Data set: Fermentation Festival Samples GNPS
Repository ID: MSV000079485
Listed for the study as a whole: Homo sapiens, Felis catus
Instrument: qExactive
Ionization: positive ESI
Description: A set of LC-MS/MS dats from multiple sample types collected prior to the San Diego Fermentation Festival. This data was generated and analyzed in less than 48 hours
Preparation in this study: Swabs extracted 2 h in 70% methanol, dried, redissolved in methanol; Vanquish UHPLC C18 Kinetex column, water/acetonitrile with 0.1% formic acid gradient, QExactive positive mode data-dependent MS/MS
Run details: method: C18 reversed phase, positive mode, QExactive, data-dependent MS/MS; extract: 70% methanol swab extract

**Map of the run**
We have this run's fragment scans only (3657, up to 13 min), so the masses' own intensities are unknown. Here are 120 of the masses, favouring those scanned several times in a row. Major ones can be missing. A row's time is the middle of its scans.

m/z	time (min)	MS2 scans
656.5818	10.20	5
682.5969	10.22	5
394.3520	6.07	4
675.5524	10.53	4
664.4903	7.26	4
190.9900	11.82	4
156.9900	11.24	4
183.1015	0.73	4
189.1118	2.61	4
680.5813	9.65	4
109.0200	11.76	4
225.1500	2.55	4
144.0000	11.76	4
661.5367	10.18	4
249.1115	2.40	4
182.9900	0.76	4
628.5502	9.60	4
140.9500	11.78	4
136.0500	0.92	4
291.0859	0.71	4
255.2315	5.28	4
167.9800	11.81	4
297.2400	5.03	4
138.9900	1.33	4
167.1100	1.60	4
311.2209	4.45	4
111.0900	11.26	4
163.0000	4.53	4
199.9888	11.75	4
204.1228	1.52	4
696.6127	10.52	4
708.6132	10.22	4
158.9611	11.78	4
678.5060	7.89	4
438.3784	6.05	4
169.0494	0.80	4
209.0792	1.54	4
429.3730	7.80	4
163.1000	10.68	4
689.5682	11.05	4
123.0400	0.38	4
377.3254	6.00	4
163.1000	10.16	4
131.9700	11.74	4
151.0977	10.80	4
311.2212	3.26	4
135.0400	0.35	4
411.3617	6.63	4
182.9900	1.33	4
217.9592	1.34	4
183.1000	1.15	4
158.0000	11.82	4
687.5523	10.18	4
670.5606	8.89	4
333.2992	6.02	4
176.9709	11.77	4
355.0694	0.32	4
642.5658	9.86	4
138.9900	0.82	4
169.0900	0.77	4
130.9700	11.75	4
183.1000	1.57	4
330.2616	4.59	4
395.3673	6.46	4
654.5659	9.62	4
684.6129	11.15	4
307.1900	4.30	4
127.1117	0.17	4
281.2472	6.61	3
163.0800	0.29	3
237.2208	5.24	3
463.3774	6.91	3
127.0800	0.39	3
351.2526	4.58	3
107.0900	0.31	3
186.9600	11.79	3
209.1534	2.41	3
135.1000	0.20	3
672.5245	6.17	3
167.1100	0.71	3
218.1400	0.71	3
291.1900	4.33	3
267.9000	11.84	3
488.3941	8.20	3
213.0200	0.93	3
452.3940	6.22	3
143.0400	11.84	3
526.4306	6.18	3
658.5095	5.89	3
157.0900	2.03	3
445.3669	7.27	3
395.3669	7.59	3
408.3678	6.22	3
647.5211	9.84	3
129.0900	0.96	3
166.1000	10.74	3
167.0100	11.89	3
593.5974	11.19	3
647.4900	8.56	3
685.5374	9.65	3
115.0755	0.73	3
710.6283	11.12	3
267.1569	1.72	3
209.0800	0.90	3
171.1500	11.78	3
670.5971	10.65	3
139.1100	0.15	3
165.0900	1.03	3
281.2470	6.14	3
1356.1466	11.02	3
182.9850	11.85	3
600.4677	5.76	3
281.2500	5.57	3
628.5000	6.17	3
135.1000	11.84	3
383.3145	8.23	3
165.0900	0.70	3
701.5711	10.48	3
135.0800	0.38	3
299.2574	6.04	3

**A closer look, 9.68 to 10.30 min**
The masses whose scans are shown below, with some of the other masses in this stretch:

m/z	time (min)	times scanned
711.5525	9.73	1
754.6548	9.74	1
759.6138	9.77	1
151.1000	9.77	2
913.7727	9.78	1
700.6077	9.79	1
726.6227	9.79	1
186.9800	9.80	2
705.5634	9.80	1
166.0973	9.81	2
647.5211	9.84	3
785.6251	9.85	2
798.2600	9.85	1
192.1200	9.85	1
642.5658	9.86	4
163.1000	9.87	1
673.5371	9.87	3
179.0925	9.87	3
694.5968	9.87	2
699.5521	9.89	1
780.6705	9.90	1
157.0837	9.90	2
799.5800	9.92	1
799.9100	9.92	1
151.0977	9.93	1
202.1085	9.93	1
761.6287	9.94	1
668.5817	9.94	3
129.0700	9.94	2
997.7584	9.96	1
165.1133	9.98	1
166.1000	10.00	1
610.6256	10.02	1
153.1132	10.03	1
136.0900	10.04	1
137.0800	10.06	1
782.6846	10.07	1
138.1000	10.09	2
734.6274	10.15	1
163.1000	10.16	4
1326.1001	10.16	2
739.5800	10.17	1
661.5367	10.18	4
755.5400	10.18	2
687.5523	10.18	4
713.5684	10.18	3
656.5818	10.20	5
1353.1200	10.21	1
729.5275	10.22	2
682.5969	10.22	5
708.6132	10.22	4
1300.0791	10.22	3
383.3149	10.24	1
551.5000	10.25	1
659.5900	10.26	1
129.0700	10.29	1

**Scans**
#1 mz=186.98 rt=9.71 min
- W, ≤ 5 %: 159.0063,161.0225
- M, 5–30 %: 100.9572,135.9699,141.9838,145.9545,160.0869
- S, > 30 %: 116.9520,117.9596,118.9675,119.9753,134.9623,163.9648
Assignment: Likely inorganic or metal-containing ion.

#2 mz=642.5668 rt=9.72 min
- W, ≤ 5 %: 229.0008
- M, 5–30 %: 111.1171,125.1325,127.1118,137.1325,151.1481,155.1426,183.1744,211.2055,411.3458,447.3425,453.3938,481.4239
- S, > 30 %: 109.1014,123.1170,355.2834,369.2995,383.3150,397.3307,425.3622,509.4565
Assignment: [M+NH4]+ of TG 35:0, C38H72O6 (rule-based lipid annotation). Only the total of carbons and double bonds is known.

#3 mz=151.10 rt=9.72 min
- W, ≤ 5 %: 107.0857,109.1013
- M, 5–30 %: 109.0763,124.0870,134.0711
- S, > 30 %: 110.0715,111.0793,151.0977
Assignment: By mass alone: 109.0763 C6H9N2+, 107.0857 C8H11+.

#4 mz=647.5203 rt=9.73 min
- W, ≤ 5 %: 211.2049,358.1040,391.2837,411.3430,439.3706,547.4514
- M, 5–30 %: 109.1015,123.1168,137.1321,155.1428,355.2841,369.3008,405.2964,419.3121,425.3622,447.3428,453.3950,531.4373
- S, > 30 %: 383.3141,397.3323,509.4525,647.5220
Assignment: Appears at about the same time as scan 2, and the two masses fit one molecule, C38H72O6, as [M+NH4]+ there and [M+Na]+ here. Without that clue: By mass alone: 155.1428 C10H19O+, 137.1321 C10H17+, 123.1168 C9H15+, 109.1015 C8H13+.

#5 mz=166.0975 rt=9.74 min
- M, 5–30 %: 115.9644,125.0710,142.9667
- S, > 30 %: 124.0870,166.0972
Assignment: By mass alone: 125.0710 C6H9N2O+, 124.0870 C6H10N3+.

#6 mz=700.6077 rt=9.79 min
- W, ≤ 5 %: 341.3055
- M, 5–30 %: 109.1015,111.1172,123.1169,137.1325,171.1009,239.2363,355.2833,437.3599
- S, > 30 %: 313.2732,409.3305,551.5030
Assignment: By mass alone: 137.1325 C10H17+, 123.1169 C9H15+, 111.1172 C8H15+, 109.1015 C8H13+.

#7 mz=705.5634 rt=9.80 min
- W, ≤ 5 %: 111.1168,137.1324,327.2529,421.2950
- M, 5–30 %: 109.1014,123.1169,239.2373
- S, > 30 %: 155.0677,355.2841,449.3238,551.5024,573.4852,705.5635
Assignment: By mass alone: 123.1169 C9H15+, 109.1014 C8H13+.

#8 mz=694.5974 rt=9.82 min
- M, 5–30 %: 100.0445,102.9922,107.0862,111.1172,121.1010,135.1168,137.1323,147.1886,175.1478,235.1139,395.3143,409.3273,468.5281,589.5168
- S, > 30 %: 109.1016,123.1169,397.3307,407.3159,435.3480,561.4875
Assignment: Assigned product ions: 435.3480 C27H47O4+, 397.3307 C24H45O4+. Level 3: TG 39:2 | C42H76O6 | [M+NH4]+.

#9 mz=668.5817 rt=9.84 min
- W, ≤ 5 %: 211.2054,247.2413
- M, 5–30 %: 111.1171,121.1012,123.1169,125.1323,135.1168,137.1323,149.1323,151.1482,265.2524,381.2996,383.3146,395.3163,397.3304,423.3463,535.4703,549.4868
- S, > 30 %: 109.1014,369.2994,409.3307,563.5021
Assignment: triacylglycerol; TG 37:1; C40H74O6; [M+NH4]+.

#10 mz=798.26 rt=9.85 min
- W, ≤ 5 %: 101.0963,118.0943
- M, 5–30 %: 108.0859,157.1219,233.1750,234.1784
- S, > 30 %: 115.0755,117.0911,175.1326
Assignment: By mass alone: 117.0911 C6H13O2+, 115.0755 C6H11O2+.

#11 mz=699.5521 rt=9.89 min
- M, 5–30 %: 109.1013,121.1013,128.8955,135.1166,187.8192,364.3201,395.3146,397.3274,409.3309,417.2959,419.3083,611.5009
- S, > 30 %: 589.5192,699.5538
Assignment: Appears at about the same time as scan 8, and the two masses fit one molecule, C42H76O6, as [M+NH4]+ there and [M+Na]+ here. Without that clue: By mass alone: 135.1166 C10H15+, 121.1013 C9H13+, 109.1013 C8H13+.

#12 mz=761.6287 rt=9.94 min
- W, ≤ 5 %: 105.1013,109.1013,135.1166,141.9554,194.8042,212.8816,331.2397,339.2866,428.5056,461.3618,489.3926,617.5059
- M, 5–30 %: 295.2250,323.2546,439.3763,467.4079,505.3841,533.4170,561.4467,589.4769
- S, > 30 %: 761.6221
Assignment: By mass alone: 135.1166 C10H15+, 109.1013 C8H13+.

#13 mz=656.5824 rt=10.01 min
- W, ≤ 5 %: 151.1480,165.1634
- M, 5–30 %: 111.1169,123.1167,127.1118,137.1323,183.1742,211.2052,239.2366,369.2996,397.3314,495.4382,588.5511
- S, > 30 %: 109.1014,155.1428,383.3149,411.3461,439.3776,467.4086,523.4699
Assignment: Fragment formulas: 467.4086 C29H55O4+, 439.3776 C27H51O4+, 411.3461 C25H47O4+, 383.3149 C23H43O4+. Lipid: TG 36:0 (C39H74O6, [M+NH4]+).

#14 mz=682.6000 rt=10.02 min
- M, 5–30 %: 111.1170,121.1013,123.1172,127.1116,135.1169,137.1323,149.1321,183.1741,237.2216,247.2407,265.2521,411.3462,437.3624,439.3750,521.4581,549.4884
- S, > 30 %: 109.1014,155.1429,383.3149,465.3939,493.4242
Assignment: Assigned product ions: 493.4242 C31H57O4+, 465.3939 C29H53O4+, 437.3624 C27H49O4+, 383.3149 C23H43O4+, 155.1429 C10H19O+, 109.1014 C8H13+. triacylglycerol; TG 38:1; C41H76O6; [M+NH4]+.

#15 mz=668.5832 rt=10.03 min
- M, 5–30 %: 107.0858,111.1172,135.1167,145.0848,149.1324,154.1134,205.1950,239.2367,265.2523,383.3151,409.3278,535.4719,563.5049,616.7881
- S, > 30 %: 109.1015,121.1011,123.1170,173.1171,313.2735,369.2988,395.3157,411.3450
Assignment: Lipid: TG 37:1 (C40H74O6, [M+NH4]+).

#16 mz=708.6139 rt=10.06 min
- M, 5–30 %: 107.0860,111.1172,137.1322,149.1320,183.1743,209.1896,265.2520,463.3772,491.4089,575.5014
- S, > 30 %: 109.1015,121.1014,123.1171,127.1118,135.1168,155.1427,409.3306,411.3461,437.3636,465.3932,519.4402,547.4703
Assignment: [M+NH4]+ of TG 40:2, C43H78O6 (rule-based lipid annotation). Only the total of carbons and double bonds is known.

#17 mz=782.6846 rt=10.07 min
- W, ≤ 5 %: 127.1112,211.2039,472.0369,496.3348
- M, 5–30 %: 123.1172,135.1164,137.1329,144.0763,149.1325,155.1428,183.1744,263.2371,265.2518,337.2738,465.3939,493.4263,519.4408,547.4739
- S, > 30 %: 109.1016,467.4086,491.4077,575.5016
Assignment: By mass alone: 155.1428 C10H19O+, 144.0763 C5H10N3O2+, 137.1329 C10H17+, 123.1172 C9H15+, 109.1016 C8H13+.

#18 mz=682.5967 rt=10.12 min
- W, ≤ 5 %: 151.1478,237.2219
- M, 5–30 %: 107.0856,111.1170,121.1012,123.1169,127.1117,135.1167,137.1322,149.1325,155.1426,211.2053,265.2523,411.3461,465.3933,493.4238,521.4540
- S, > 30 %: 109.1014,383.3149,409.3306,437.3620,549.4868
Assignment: triacylglycerol; TG 38:1; C41H76O6; [M+NH4]+.

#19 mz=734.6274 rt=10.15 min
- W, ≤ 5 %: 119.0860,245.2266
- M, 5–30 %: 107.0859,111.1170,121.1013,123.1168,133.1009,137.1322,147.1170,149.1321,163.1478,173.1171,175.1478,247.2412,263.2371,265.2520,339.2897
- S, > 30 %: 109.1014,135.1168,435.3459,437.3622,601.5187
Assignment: Peaks explained: 601.5187 C39H69O4+, 437.3622 C27H49O4+, 435.3459 C27H47O4+, 135.1168 C10H15+. Lipid: TG 42:3 (C45H80O6, [M+NH4]+). Only the total of carbons and double bonds is known.

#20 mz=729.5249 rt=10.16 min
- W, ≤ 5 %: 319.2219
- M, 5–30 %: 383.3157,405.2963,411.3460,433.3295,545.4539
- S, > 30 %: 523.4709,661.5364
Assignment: Unknown.

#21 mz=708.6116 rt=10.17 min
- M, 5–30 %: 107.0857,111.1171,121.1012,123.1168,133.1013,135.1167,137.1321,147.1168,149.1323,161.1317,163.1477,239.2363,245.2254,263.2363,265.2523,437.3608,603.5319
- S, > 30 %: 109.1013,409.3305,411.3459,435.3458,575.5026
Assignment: [M+NH4]+ of TG 40:2, C43H78O6 (rule-based lipid annotation).

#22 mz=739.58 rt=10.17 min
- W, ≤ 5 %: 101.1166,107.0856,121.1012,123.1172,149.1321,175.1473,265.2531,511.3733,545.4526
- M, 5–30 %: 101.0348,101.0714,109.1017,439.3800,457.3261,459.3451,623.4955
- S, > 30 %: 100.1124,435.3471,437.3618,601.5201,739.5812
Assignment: Appears at about the same time as scan 19, and the two masses fit one molecule, C45H80O6, as [M+NH4]+ there and [M+Na]+ here. From this scan alone: By mass alone: 109.1017 C8H13+, 107.0856 C8H11+, 101.0714 C4H9N2O+, 101.0348 C3H5N2O2+, 100.1124 C6H14N+.

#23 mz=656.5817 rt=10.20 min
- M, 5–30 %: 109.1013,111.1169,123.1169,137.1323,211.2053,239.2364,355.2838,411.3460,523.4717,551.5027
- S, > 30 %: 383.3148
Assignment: [M+NH4]+ of TG 36:0, C39H74O6 (rule-based lipid annotation).

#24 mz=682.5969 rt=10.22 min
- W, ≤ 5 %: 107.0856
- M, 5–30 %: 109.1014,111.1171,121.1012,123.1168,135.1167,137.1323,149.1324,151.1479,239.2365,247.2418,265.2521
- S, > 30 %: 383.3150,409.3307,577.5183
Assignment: Assigned product ions: 577.5183 C37H69O4+, 409.3307 C25H45O4+, 383.3150 C23H43O4+. Lipid: TG 38:1 (C41H76O6, [M+NH4]+).

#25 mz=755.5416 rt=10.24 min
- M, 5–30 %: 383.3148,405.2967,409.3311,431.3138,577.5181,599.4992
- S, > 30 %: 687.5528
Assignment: Not annotated.

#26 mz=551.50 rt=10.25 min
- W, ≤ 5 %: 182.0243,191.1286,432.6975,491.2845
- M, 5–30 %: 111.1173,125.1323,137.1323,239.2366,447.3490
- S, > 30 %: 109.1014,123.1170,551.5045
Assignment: By mass alone: 137.1323 C10H17+, 125.1323 C9H17+, 123.1170 C9H15+, 111.1173 C8H15+, 109.1014 C8H13+.

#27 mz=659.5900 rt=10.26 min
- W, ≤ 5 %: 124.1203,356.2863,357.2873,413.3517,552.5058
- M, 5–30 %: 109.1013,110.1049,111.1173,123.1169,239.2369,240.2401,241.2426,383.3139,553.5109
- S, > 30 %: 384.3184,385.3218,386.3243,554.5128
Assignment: By mass alone: 123.1169 C9H15+, 111.1173 C8H15+, 109.1013 C8H13+.

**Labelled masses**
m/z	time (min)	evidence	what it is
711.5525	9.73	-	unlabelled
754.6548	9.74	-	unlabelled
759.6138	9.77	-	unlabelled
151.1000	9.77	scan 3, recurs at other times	unlabelled (perhaps background, or a peak's tail)
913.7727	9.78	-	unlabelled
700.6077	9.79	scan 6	unlabelled
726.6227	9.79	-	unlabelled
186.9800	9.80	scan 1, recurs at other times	probably an inorganic or metal-containing ion (perhaps background, or a peak's tail)
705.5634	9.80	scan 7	unlabelled
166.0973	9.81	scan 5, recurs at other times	unlabelled (perhaps background, or a peak's tail)
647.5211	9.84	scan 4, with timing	probably [M+Na]+ of the molecule that gives 642.5658 (TG 35:0)
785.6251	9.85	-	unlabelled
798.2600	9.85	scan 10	unlabelled
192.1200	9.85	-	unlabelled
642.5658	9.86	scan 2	TG 35:0, C38H72O6 [M+NH4]+
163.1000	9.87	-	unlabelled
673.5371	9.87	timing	probably [M+Na]+ of the molecule that gives 668.5817 (TG 37:1)
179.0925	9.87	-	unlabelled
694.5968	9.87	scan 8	TG 39:2, C42H76O6 [M+NH4]+
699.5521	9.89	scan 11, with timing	probably [M+Na]+ of the molecule that gives 694.5968 (TG 39:2)
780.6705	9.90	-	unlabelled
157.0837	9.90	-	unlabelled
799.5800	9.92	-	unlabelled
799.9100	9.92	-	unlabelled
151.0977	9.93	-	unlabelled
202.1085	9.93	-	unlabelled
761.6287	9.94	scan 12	unlabelled
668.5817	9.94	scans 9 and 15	TG 37:1, C40H74O6 [M+NH4]+
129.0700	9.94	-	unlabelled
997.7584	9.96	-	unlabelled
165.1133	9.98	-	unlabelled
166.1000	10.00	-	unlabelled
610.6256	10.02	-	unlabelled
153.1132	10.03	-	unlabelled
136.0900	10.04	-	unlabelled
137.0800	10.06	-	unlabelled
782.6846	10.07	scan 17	unlabelled
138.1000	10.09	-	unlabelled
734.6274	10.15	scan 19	TG 42:3, C45H80O6 [M+NH4]+
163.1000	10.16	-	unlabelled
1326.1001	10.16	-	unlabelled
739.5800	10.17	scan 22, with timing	probably [M+Na]+ of the molecule that gives 734.6274 (TG 42:3)
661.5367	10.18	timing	probably [M+Na]+ of the molecule that gives 656.5818 (TG 36:0)
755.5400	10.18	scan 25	unlabelled
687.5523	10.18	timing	probably [M+Na]+ of the molecule that gives 682.5969 (TG 38:1)
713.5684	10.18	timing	probably [M+Na]+ of the molecule that gives 708.6132 (TG 40:2)
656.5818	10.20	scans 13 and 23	TG 36:0, C39H74O6 [M+NH4]+
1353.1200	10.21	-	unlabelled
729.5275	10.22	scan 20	unlabelled
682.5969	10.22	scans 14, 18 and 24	TG 38:1, C41H76O6 [M+NH4]+
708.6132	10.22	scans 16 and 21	TG 40:2, C43H78O6 [M+NH4]+
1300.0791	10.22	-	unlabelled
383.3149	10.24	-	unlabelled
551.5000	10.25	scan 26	unlabelled
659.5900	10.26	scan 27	unlabelled
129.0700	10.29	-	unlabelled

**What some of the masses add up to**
- At 9.86 min, 2 masses probably come from one molecule, TG 35:0 (C38H72O6): 642.5658 [M+NH4]+ and 647.5211 [M+Na]+.
- At 9.87 min, 2 masses probably come from one molecule, TG 39:2 (C42H76O6): 694.5968 [M+NH4]+ and 699.5521 [M+Na]+.
- At 9.94 min, 2 masses probably come from one molecule, TG 37:1 (C40H74O6): 668.5817 [M+NH4]+ and 673.5371 [M+Na]+.
- At 10.15 min, 2 masses probably come from one molecule, TG 42:3 (C45H80O6): 734.6274 [M+NH4]+ and 739.5800 [M+Na]+.
- At 10.20 min, 2 masses probably come from one molecule, TG 36:0 (C39H74O6): 656.5818 [M+NH4]+ and 661.5367 [M+Na]+.
- At 10.22 min, 2 masses probably come from one molecule, TG 38:1 (C41H76O6): 682.5969 [M+NH4]+ and 687.5523 [M+Na]+.
- At 10.22 min, 2 masses probably come from one molecule, TG 40:2 (C43H78O6): 708.6132 [M+NH4]+ and 713.5684 [M+Na]+.